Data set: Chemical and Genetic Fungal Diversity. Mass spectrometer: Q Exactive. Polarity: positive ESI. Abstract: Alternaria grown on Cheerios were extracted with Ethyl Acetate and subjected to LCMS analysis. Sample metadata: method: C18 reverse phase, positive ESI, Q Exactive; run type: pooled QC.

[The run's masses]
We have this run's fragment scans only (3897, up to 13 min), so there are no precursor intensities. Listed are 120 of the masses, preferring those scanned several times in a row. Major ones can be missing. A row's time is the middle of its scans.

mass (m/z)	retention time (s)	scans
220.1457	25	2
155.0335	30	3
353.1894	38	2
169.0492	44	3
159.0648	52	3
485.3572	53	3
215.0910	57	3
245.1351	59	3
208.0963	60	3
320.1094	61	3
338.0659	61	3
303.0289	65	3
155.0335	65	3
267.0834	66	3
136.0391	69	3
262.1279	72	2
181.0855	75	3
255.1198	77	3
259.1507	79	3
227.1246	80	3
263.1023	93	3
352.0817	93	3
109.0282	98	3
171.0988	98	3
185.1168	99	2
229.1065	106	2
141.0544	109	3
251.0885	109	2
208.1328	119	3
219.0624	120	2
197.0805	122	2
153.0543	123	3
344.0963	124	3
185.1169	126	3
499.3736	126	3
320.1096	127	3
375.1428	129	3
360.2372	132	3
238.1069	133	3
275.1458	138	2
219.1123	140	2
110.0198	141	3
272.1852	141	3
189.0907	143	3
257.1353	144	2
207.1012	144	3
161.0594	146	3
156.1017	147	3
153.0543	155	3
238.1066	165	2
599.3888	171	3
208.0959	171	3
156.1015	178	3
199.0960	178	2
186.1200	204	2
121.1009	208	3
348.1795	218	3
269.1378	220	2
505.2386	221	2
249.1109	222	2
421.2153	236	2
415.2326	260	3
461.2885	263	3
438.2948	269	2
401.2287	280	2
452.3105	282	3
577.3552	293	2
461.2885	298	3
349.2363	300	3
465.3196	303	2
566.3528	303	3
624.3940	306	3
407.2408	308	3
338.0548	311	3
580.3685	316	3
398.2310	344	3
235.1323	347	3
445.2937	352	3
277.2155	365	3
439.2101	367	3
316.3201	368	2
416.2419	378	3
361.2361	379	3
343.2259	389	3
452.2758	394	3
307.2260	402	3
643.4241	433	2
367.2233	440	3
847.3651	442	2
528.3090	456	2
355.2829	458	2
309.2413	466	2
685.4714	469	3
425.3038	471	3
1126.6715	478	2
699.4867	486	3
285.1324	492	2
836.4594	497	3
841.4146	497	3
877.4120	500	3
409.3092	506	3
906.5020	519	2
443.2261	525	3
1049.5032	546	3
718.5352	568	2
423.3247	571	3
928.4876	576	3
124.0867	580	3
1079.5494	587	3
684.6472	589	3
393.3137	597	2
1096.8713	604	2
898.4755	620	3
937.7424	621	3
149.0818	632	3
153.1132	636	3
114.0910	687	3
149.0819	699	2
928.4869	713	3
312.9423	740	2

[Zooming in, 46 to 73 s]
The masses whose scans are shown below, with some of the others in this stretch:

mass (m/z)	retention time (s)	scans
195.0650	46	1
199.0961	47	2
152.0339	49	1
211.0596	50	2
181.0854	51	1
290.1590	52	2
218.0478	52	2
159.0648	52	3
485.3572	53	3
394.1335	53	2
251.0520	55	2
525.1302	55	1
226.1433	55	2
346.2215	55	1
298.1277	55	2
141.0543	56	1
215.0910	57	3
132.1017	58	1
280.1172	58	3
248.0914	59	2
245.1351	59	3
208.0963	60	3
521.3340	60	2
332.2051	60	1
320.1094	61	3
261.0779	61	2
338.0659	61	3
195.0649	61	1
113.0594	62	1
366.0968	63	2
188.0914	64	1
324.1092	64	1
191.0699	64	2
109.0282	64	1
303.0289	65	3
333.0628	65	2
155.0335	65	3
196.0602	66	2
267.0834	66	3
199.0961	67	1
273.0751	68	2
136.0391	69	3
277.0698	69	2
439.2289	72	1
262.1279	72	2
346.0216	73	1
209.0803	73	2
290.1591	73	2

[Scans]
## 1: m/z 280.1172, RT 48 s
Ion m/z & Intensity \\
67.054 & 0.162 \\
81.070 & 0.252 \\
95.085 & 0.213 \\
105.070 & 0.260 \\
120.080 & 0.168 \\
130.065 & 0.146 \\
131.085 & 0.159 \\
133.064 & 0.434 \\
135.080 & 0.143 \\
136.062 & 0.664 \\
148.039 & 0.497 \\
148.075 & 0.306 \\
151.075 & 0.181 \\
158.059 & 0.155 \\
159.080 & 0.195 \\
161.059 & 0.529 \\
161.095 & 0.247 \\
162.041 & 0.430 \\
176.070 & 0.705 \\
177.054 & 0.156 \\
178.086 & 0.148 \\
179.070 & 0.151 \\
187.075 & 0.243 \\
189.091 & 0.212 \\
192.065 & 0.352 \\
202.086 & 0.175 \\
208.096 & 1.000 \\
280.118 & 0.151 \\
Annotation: The ion is C14H18NO5+. Estimated probability 0.99.
Peak formulas, by exact mass:
280.118 C14H18NO5+ precursor
208.096 C11H14NO3+ (C3H4O2 lost)
202.086 C12H12NO2+ (C2H6O3 lost)
192.065 C10H10NO3+ (C4H8O2 lost)
189.091 C12H13O2+ (C2H5NO3 lost)
187.075 C12H11O2+ (C2H7NO3 lost)
179.070 C10H11O3+ (C4H7NO2 lost)
178.086 C10H12NO2+ (C4H6O3 lost)
177.054 C10H9O3+ (C4H9NO2 lost)
176.070 C10H10NO2+ (C4H8O3 lost)
161.095 C11H13O+ (C3H5NO4 lost)
161.059 C10H9O2+ (C4H9NO3 lost)
159.080 C11H11O+ (C3H7NO4 lost)
158.059 C10H8NO+ (C4H10O4 lost)
151.075 C9H11O2+ (C5H7NO3 lost)
148.075 C9H10NO+ (C5H8O4 lost)
148.039 C8H6NO2+ (C6H12O3 lost)
135.080 C9H11O+ (C5H7NO4 lost)
133.064 C9H9O+ (C5H9NO4 lost)
131.085 C10H11+ (C4H7NO5 lost)
130.065 C9H8N+ (C5H10O5 lost)
120.080 C8H10N+ (C6H8O5 lost)
105.070 C8H9+ (C6H9NO5 lost)
95.085 C7H11+ (C7H7NO5 lost)
81.070 C6H9+ (C8H9NO5 lost)
67.054 C5H7+
Chance of each structure:
C=C1C(O)C2(C(=O)N1OC)C(=CCC)C=CC(=O)C2O as [M+H]+ (32%)
CCC=C1C=CC(=O)C(O)C12C(=O)N(OC)C1(C)OC21 as [M+H]+ (8%)
CC=CC1C=CC(=O)C(O)C12C(=O)N(OC)C(C)(O)C2O as [M+H-H2O]+ (4%)
something else (56%)

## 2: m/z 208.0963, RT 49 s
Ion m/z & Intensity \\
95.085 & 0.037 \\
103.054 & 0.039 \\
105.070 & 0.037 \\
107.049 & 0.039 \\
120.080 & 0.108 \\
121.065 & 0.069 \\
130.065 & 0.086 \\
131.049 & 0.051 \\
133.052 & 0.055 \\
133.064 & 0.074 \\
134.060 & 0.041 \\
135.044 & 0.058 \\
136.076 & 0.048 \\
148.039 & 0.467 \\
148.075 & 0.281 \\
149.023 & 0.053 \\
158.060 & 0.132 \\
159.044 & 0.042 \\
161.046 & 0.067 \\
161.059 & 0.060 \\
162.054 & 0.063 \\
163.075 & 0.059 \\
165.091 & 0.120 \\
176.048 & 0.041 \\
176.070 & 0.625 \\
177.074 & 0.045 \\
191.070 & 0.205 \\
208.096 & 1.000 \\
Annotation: The ion is C11H14NO3+. Estimated probability 1.00.
Peak formulas, by exact mass:
208.096 C11H14NO3+ precursor
191.070 C11H11O3+ (NH3 lost)
176.070 C10H10NO2+ (CH4O lost)
165.091 C10H13O2+ (HNCO lost)
163.075 C10H11O2+ (CH3NO lost)
162.054 C9H8NO2+ (C2H6O lost)
161.059 C10H9O2+ (CH5NO lost)
161.046 C9H7NO2+•
159.044 C10H7O2+
158.060 C10H8NO+
149.023 C8H5O3+ (C3H9N lost)
148.075 C9H10NO+ (C2H4O2 lost)
148.039 C8H6NO2+ (C3H8O lost)
136.076 C8H10NO+ (C3H4O2 lost)
135.044 C8H7O2+ (C3H7NO lost)
134.060 C8H8NO+ (C3H6O2 lost)
133.064 C9H9O+ (C2H5NO2 lost)
131.049 C9H7O+ (C2H7NO2 lost)
130.065 C9H8N+ (C2H6O3 lost)
121.065 C8H9O+ (C3H5NO2 lost)
120.080 C8H10N+ (C3H4O3 lost)
107.049 C7H7O+ (C4H7NO2 lost)
105.070 C8H9+ (C3H5NO3 lost)
103.054 C8H7+ (C3H7NO3 lost)
95.085 C7H11+ (C4H3NO3 lost)

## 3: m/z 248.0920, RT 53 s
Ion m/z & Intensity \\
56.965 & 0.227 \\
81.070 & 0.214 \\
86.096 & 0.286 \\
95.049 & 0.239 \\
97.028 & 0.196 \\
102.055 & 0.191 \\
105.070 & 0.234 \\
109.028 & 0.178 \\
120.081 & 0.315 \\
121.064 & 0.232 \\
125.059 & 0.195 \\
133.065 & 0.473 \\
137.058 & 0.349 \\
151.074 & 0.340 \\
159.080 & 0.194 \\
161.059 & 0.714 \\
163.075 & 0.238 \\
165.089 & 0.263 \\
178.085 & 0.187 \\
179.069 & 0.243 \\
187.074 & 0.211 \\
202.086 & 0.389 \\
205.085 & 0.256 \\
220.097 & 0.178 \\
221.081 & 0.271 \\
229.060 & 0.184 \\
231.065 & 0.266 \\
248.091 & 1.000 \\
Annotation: The ion is C13H14NO4+. Estimated probability 0.99.
Peak formulas, by exact mass:
248.091 C13H14NO4+ precursor
231.065 C13H11O4+ (NH3 lost)
221.081 C12H13O4+ (HCN lost)
220.097 C12H14NO3+ (CO lost)
205.085 C12H13O3+ (HNCO lost)
202.086 C12H12NO2+ (CH2O2 lost)
187.074 C12H11O2+ (CH3NO2 lost)
179.069 C10H11O3+ (C3H3NO lost)
178.085 C10H12NO2+ (C3H2O2 lost)
163.075 C10H11O2+ (C3H3NO2 lost)
161.059 C10H9O2+ (C3H5NO2 lost)
159.080 C11H11O+ (C2H3NO3 lost)
133.065 C9H9O+ (C4H5NO3 lost)
125.059 C7H9O2+ (C6H5NO2 lost)
121.064 C8H9O+ (C5H5NO3 lost)
120.081 C8H10N+ (C5H4O4 lost)
109.028 C6H5O2+ (C7H9NO2 lost)
105.070 C8H9+ (C5H5NO4 lost)
102.055 C4H8NO2+ (C9H6O2 lost)
97.028 C5H5O2+ (C8H9NO2 lost)
95.049 C6H7O+ (C7H7NO3 lost)
81.070 C6H9+ (C7H5NO4 lost)

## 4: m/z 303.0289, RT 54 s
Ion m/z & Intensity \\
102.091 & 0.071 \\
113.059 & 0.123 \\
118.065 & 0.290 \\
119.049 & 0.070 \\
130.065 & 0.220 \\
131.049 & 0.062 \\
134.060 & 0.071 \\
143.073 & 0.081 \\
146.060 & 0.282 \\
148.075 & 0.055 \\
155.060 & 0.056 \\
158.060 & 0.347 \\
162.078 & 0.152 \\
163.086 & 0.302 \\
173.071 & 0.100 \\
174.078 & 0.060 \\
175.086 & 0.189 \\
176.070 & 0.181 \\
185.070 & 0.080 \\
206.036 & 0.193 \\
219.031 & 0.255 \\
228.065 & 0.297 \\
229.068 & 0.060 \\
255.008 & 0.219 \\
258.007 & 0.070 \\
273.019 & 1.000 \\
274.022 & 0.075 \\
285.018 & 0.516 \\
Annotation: Likely formula C12H12Cl2N2O3 ([M+H]+, ion C12H13Cl2N2O3+). Estimated probability 0.92.
Peak formulas, by exact mass:
285.018 C12H11Cl2N2O2+ (H2O lost)
273.019 C11H11Cl2N2O2+ (CH2O lost)
258.007 C11H10Cl2NO2+ (CH3NO lost)
255.008 C11H9Cl2N2O+ (CH4O2 lost)
228.065 C10H13ClN2O2+•
219.031 C11H8ClN2O+
206.036 C11H9ClNO+ (CH4ClNO2 lost)
185.070 C11H9N2O+
176.070 C10H10NO2+ (C2H3Cl2NO lost)
175.086 C10H11N2O+ (C2H2Cl2O2 lost)
173.071 C10H9N2O+ (C2H4Cl2O2 lost)
163.086 C9H11N2O+ (C3H2Cl2O2 lost)
162.078 C9H10N2O+•
158.060 C10H8NO+ (C2H5Cl2NO2 lost)
155.060 C10H7N2+
148.075 C9H10NO+ (C3H3Cl2NO2 lost)
146.060 C9H8NO+ (C3H5Cl2NO2 lost)
134.060 C8H8NO+ (C4H5Cl2NO2 lost)
131.049 C9H7O+ (C3H6Cl2N2O2 lost)
130.065 C9H8N+ (C3H5Cl2NO3 lost)
119.049 C8H7O+ (C4H6Cl2N2O2 lost)
118.065 C8H8N+ (C4H5Cl2NO3 lost)
113.059 C6H9O2+ (C6H4Cl2N2O lost)

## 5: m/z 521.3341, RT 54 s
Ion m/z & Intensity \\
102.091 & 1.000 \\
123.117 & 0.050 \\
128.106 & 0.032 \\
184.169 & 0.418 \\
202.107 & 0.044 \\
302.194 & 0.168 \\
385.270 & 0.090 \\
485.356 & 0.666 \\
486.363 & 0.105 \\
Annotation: Ion formula probably C30H46N2NaO4+. This ion alone may not settle the call. Estimated probability 0.63.
Peak formulas, by exact mass:
385.270 C23H38NaO3+ (C7H8N2O lost)
302.194 C16H27N2NaO2+•
202.107 C9H16NO4+
184.169 C11H22NO+
123.117 C9H15+
102.091 C5H12NO+

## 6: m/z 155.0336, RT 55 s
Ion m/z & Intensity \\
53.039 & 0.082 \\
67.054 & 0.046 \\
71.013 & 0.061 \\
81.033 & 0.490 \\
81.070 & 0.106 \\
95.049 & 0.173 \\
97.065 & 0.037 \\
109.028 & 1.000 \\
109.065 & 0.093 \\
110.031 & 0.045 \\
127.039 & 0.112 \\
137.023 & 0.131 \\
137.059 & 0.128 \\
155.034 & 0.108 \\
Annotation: The ion is C7H7O4+. Estimated probability 1.00.
Peak formulas, by exact mass:
155.034 C7H7O4+ precursor
137.023 C7H5O3+ (H2O lost)
127.039 C6H7O3+ (CO lost)
109.028 C6H5O2+ (CH2O2 lost)
81.033 C5H5O+ (C2H2O3 lost)
71.013 C3H3O2+ (C4H4O2 lost)
67.054 C5H7+ (C2O4 lost)
53.039 C4H5+ (C3H2O4 lost)

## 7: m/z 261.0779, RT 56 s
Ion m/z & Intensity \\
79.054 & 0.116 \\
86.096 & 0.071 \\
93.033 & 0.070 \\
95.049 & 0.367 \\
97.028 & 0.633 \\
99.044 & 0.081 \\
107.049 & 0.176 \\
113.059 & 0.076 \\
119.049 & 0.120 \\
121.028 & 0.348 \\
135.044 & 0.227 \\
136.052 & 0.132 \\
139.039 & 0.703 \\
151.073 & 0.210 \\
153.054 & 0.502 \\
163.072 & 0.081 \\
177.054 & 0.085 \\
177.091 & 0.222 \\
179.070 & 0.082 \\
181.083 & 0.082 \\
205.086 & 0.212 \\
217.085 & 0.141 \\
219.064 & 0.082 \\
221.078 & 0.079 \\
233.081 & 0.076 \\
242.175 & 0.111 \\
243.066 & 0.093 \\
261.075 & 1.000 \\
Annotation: By mass alone: 153.054 C8H9O3+, 139.039 C7H7O3+, 113.059 C6H9O2+, 107.049 C7H7O+, 99.044 C5H7O2+, 97.028 C5H5O2+, 95.049 C6H7O+, 93.033 C6H5O+, 79.054 C6H7+.

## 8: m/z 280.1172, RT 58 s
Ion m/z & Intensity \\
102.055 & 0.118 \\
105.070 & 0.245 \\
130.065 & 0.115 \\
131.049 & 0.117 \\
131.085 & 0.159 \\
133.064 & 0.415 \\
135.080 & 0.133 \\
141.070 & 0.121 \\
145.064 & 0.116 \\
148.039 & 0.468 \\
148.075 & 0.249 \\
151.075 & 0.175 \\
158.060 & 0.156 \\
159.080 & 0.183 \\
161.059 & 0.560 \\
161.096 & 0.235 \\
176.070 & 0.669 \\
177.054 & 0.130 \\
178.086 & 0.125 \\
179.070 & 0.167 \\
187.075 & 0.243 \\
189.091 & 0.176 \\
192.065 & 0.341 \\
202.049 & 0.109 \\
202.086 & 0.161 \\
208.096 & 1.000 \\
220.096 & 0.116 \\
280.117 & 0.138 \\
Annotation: The ion is C14H18NO5+. Estimated probability 0.99.
Peak formulas, by exact mass:
280.117 C14H18NO5+ precursor
220.096 C12H14NO3+ (C2H4O2 lost)
208.096 C11H14NO3+ (C3H4O2 lost)
202.086 C12H12NO2+ (C2H6O3 lost)
202.049 C11H8NO3+
192.065 C10H10NO3+ (C4H8O2 lost)
189.091 C12H13O2+ (C2H5NO3 lost)
187.075 C12H11O2+ (C2H7NO3 lost)
179.070 C10H11O3+ (C4H7NO2 lost)
178.086 C10H12NO2+ (C4H6O3 lost)
177.054 C10H9O3+ (C4H9NO2 lost)
176.070 C10H10NO2+ (C4H8O3 lost)
161.096 C11H13O+ (C3H5NO4 lost)
161.059 C10H9O2+ (C4H9NO3 lost)
159.080 C11H11O+ (C3H7NO4 lost)
158.060 C10H8NO+ (C4H10O4 lost)
151.075 C9H11O2+ (C5H7NO3 lost)
148.075 C9H10NO+ (C5H8O4 lost)
148.039 C8H6NO2+ (C6H12O3 lost)
145.064 C10H9O+ (C4H9NO4 lost)
141.070 C11H9+ (C3H9NO5 lost)
135.080 C9H11O+ (C5H7NO4 lost)
133.064 C9H9O+ (C5H9NO4 lost)
131.085 C10H11+ (C4H7NO5 lost)
131.049 C9H7O+ (C5H11NO4 lost)
130.065 C9H8N+ (C5H10O5 lost)
105.070 C8H9+ (C6H9NO5 lost)
102.055 C4H8NO2+ (C10H10O3 lost)
Chance of each structure:
C=C1C(O)C2(C(=O)N1OC)C(=CCC)C=CC(=O)C2O as [M+H]+ (32%)
CCC=C1C=CC(=O)C(O)C12C(=O)N(OC)C1(C)OC21 as [M+H]+ (8%)
CC=CC1C=CC(=O)C(O)C12C(=O)N(OC)C(C)(O)C2O as [M+H-H2O]+ (4%)
something else (56%)

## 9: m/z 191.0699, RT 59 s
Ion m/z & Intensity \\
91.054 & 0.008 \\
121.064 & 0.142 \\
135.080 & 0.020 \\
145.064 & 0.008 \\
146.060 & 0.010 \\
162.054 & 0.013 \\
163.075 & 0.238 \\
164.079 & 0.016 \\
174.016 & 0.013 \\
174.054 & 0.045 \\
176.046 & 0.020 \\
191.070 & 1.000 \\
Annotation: The ion is C11H11O3+. Estimated probability 1.00.
Peak formulas, by exact mass:
191.070 C11H11O3+ precursor
163.075 C10H11O2+ (CO lost)
135.080 C9H11O+ (C2O2 lost)
121.064 C8H9O+ (C3H2O2 lost)

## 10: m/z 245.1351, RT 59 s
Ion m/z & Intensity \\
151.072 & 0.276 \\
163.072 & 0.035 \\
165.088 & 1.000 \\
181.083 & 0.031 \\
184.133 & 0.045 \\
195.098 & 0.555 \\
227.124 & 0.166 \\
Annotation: Likely formula C8H16N6O3 ([M+H]+, ion C8H17N6O3+). Estimated probability 0.70.
Peak formulas, by exact mass:
227.124 C8H15N6O2+ (H2O lost)
195.098 C7H11N6O+
165.088 C6H9N6+

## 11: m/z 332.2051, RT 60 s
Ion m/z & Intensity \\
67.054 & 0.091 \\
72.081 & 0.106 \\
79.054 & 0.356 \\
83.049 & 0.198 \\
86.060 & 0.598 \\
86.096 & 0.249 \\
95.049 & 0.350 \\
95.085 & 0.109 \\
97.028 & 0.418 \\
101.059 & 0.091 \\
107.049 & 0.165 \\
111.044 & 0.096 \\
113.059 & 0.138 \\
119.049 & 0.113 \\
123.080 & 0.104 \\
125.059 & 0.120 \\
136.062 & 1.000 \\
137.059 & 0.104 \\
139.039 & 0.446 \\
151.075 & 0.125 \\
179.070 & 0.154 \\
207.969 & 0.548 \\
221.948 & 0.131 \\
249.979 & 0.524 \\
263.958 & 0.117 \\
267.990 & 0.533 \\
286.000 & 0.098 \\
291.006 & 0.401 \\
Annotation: Ion formula probably C16H30NO6+. This scan alone may not settle the call. Estimated probability 0.74.
Peak formulas, by exact mass:
179.070 C10H11O3+
151.075 C9H11O2+
139.039 C7H7O3+
137.059 C8H9O2+
125.059 C7H9O2+
123.080 C8H11O+
119.049 C8H7O+
113.059 C6H9O2+
111.044 C6H7O2+
107.049 C7H7O+
101.059 C5H9O2+
97.028 C5H5O2+
95.085 C7H11+
95.049 C6H7O+
83.049 C5H7O+
79.054 C6H7+
67.054 C5H7+

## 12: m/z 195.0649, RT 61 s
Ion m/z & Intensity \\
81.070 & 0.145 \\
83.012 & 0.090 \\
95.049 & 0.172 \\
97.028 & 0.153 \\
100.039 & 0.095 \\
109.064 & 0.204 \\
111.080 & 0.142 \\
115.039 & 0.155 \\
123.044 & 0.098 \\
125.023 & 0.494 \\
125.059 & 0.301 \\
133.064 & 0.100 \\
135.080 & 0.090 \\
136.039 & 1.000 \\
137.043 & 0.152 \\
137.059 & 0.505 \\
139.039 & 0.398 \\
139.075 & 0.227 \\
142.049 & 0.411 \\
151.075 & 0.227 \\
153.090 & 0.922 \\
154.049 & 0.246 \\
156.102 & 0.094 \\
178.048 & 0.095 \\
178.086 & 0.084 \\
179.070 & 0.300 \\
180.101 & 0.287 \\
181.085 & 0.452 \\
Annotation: Likely formula C10H10O4 ([M+H]+, ion C10H11O4+). Much of the strong signal is not assigned to this ion.

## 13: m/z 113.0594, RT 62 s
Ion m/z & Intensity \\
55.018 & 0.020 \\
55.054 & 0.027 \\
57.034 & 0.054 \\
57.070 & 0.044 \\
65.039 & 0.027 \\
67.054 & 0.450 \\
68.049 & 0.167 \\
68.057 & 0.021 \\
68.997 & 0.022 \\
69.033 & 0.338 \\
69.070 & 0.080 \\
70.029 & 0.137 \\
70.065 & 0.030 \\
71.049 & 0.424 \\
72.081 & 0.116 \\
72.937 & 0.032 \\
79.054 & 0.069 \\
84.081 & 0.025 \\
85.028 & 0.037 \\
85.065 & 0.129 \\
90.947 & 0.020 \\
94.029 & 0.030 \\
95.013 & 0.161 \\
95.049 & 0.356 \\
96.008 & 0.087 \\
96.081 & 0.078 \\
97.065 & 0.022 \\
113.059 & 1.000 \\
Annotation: The ion is C6H9O2+. Estimated probability 1.00.
Peak formulas, by exact mass:
113.059 C6H9O2+ precursor
95.049 C6H7O+ (H2O lost)
85.065 C5H9O+ (CO lost)
85.028 C4H5O2+ (C2H4 lost)
71.049 C4H7O+ (C2H2O lost)
69.070 C5H9+ (CO2 lost)
69.033 C4H5O+ (C2H4O lost)
68.997 C3HO2+ (C3H8 lost)
67.054 C5H7+ (CH2O2 lost)
65.039 C5H5+ (CH4O2 lost)
57.070 C4H9+ (C2O2 lost)
57.034 C3H5O+ (C3H4O lost)
55.054 C4H7+ (C2H2O2 lost)
55.018 C3H3O+ (C3H6O lost)
Chance of each structure for C6H10O3 [M+H-H2O]+:
(Hydroxyethyl)methacrylate, C=C(C)C(=O)OCCO (14%)
something else (86%)

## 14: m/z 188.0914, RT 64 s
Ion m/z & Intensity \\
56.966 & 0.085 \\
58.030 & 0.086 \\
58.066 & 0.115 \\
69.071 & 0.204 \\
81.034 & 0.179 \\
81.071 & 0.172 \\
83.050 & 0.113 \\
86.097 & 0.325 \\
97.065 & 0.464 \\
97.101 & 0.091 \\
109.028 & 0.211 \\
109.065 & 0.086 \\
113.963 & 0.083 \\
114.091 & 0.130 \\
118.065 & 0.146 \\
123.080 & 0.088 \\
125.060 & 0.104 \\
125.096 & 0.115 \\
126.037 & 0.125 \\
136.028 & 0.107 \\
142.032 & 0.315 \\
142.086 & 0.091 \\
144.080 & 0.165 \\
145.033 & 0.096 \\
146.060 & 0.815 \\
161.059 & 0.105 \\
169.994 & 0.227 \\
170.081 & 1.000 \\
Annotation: The ion is C8H14NO4+. This scan alone may not settle the call. Estimated probability 0.91.
Peak formulas, by exact mass:
170.081 C8H12NO3+ (H2O lost)
142.086 C7H12NO2+ (CH2O2 lost)
125.060 C7H9O2+ (CH5NO2 lost)
114.091 C6H12NO+ (C2H2O3 lost)
109.065 C7H9O+ (CH5NO3 lost)
109.028 C6H5O2+
97.101 C7H13+ (CHNO4 lost)
97.065 C6H9O+ (C2H5NO3 lost)
86.097 C5H12N+ (C3H2O4 lost)
83.050 C5H7O+ (C3H7NO3 lost)
81.071 C6H9+ (C2H5NO4 lost)
81.034 C5H5O+ (C3H9NO3 lost)

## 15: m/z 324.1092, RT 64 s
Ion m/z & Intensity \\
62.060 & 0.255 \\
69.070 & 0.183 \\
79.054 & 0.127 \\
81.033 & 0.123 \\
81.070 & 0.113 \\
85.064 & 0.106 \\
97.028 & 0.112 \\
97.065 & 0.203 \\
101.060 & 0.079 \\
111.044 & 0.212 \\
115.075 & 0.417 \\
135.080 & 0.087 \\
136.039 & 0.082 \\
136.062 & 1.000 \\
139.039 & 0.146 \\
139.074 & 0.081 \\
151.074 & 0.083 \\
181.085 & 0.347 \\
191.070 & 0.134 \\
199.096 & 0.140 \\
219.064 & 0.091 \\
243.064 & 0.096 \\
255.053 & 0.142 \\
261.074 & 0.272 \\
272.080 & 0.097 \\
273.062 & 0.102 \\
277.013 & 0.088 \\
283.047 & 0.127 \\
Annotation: By mass alone: 139.039 C7H7O3+, 136.062 C5H6N5+, 135.080 C9H11O+, 115.075 C6H11O2+, 111.044 C6H7O2+, 101.060 C5H9O2+, 97.065 C6H9O+, 97.028 C5H5O2+, 85.064 C5H9O+, 81.070 C6H9+, 81.033 C5H5O+, 79.054 C6H7+, 69.070 C5H9+, 62.060 C2H8NO+.

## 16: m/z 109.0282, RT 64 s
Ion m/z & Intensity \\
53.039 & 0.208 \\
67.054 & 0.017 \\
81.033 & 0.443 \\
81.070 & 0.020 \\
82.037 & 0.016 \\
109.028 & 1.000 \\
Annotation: The ion is C6H5O2+. Estimated probability 1.00.
Peak formulas, by exact mass:
109.028 C6H5O2+ precursor
81.033 C5H5O+ (CO lost)
53.039 C4H5+ (C2O2 lost)

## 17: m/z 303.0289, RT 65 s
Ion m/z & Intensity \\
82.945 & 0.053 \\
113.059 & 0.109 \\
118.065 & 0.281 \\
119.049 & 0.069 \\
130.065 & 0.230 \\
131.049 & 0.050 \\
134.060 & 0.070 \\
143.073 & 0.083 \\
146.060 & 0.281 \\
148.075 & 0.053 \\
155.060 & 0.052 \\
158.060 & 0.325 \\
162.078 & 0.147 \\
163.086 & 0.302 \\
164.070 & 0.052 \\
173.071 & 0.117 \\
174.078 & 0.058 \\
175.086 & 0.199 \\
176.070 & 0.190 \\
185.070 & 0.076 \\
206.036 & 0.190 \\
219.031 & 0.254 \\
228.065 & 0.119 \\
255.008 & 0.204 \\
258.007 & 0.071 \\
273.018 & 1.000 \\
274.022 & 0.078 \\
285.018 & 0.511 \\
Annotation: Likely formula C12H12Cl2N2O3 ([M+H]+, ion C12H13Cl2N2O3+). Estimated probability 0.92.
Peak formulas, by exact mass:
285.018 C12H11Cl2N2O2+ (H2O lost)
273.018 C11H11Cl2N2O2+ (CH2O lost)
258.007 C11H10Cl2NO2+ (CH3NO lost)
255.008 C11H9Cl2N2O+ (CH4O2 lost)
228.065 C10H13ClN2O2+•
219.031 C11H8ClN2O+
206.036 C11H9ClNO+ (CH4ClNO2 lost)
185.070 C11H9N2O+
176.070 C10H10NO2+ (C2H3Cl2NO lost)
175.086 C10H11N2O+ (C2H2Cl2O2 lost)
173.071 C10H9N2O+ (C2H4Cl2O2 lost)
164.070 C9H10NO2+ (C3H3Cl2NO lost)
163.086 C9H11N2O+ (C3H2Cl2O2 lost)
162.078 C9H10N2O+•
158.060 C10H8NO+ (C2H5Cl2NO2 lost)
155.060 C10H7N2+
148.075 C9H10NO+ (C3H3Cl2NO2 lost)
146.060 C9H8NO+ (C3H5Cl2NO2 lost)
134.060 C8H8NO+ (C4H5Cl2NO2 lost)
131.049 C9H7O+ (C3H6Cl2N2O2 lost)
130.065 C9H8N+ (C3H5Cl2NO3 lost)
119.049 C8H7O+ (C4H6Cl2N2O2 lost)
118.065 C8H8N+ (C4H5Cl2NO3 lost)
113.059 C6H9O2+ (C6H4Cl2N2O lost)
82.945 CHCl2+

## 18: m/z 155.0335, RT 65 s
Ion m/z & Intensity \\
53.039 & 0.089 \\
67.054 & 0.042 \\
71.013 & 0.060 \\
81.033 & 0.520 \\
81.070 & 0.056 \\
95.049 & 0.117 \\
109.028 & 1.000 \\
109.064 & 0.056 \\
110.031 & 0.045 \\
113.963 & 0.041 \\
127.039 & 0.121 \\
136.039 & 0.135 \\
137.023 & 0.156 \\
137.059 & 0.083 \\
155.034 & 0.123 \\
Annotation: The ion is C7H7O4+. Estimated probability 1.00.
Peak formulas, by exact mass:
155.034 C7H7O4+ precursor
137.023 C7H5O3+ (H2O lost)
127.039 C6H7O3+ (CO lost)
109.028 C6H5O2+ (CH2O2 lost)
81.033 C5H5O+ (C2H2O3 lost)
71.013 C3H3O2+ (C4H4O2 lost)
67.054 C5H7+ (C2O4 lost)
53.039 C4H5+ (C3H2O4 lost)

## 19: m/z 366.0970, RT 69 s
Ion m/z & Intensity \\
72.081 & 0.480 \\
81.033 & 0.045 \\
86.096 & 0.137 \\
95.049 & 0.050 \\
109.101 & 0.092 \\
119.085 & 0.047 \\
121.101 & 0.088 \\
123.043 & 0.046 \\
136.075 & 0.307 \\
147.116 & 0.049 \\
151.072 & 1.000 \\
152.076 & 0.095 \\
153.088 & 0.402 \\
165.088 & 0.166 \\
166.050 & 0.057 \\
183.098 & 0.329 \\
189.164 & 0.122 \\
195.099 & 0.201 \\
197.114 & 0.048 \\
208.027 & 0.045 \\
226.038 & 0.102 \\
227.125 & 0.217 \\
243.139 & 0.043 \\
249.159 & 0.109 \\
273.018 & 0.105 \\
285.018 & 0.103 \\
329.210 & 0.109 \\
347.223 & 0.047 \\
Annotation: By mass alone: 136.075 C8H10NO+, 121.101 C9H13+, 109.101 C8H13+, 95.049 C6H7O+, 86.096 C5H12N+, 72.081 C4H10N+. Ranked ion formulas (unconfirmed): C15H21NNaO6S+, score 0.11.

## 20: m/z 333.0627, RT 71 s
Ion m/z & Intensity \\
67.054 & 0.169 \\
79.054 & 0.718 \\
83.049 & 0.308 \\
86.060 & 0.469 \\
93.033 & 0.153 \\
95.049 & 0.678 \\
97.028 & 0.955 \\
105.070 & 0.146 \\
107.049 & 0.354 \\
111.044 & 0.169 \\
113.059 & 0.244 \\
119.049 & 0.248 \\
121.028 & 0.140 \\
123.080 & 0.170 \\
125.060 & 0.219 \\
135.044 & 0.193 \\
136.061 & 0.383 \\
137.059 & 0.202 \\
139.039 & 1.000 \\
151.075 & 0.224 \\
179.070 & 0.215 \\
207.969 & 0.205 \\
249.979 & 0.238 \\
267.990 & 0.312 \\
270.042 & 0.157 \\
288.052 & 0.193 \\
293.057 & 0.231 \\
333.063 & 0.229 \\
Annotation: By mass alone: 139.039 C7H7O3+, 136.061 C5H6N5+, 125.060 C7H9O2+, 123.080 C8H11O+, 113.059 C6H9O2+, 111.044 C6H7O2+, 107.049 C7H7O+, 105.070 C8H9+, 97.028 C5H5O2+, 95.049 C6H7O+, 93.033 C6H5O+, 86.060 C4H8NO+, 83.049 C5H7O+, 79.054 C6H7+, 67.054 C5H7+. Ranked ion formulas (unconfirmed): C16H14ClN2O4+, score 0.09.

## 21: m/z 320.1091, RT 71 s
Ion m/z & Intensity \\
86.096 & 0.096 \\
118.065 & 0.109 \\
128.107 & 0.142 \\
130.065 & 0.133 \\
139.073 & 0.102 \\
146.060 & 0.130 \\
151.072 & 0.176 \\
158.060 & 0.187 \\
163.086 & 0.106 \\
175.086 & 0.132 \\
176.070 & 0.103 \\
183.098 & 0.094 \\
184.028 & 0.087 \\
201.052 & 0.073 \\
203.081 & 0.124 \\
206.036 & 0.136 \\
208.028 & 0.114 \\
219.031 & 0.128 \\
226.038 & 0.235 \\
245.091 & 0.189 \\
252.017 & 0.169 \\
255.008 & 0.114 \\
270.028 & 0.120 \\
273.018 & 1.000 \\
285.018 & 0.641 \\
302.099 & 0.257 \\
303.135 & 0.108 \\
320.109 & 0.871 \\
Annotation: Ion formula probably C14H19NNaO6+. This scan alone may not settle the call.

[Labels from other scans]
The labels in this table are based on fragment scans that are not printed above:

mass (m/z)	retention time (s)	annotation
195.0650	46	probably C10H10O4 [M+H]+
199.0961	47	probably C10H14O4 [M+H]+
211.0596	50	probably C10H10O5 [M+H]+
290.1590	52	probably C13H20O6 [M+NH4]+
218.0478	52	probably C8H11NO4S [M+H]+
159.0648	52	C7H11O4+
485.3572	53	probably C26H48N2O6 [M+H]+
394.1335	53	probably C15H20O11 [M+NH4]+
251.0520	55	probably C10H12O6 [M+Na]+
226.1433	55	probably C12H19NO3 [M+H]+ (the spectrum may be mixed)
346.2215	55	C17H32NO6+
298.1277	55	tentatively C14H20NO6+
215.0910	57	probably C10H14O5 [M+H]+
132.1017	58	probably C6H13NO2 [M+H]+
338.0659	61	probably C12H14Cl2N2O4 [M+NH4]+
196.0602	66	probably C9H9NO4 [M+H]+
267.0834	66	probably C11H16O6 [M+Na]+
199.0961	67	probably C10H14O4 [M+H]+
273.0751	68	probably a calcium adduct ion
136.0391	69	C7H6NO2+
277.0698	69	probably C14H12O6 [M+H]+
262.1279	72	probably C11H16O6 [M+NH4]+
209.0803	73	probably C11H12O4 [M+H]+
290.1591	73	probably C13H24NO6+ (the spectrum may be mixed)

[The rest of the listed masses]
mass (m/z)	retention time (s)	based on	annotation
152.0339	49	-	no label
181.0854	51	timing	probably [M+H-H2O]+ of the molecule that gives 199.0961 (C10H14O4)
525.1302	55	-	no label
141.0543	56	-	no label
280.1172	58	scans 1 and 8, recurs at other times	C14H18NO5+ (perhaps background, or a peak's tail)
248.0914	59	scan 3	C13H14NO4+
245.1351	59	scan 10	probably C8H16N6O3 [M+H]+
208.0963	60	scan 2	C11H14NO3+
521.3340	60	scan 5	tentatively C30H46N2NaO4+
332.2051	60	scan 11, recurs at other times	tentatively C16H30NO6+ (perhaps background, or a peak's tail)
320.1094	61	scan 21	tentatively C14H19NNaO6+
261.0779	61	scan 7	no label
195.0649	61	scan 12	probably C10H10O4 [M+H]+ (the spectrum may be mixed)
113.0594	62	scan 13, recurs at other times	C6H9O2+ (perhaps background, or a peak's tail)
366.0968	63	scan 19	no label
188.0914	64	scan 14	probably C8H14NO4+
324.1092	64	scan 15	no label
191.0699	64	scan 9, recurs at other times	C11H11O3+ (perhaps background, or a peak's tail)
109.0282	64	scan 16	C6H5O2+
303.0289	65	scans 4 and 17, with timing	probably [M+H-H2O]+ of the molecule that gives 338.0659 (C12H14Cl2N2O4)
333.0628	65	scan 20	no label
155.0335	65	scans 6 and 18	C7H7O4+
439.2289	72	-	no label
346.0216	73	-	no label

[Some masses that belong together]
- At 47 s, 2 masses probably come from one molecule, C10H14O4: 199.0961 [M+H]+ and 181.0854 [M+H-H2O]+.
- At 61 s, 2 masses probably come from one molecule, C12H14Cl2N2O4: 338.0659 [M+NH4]+ and 303.0289 [M+H-H2O]+.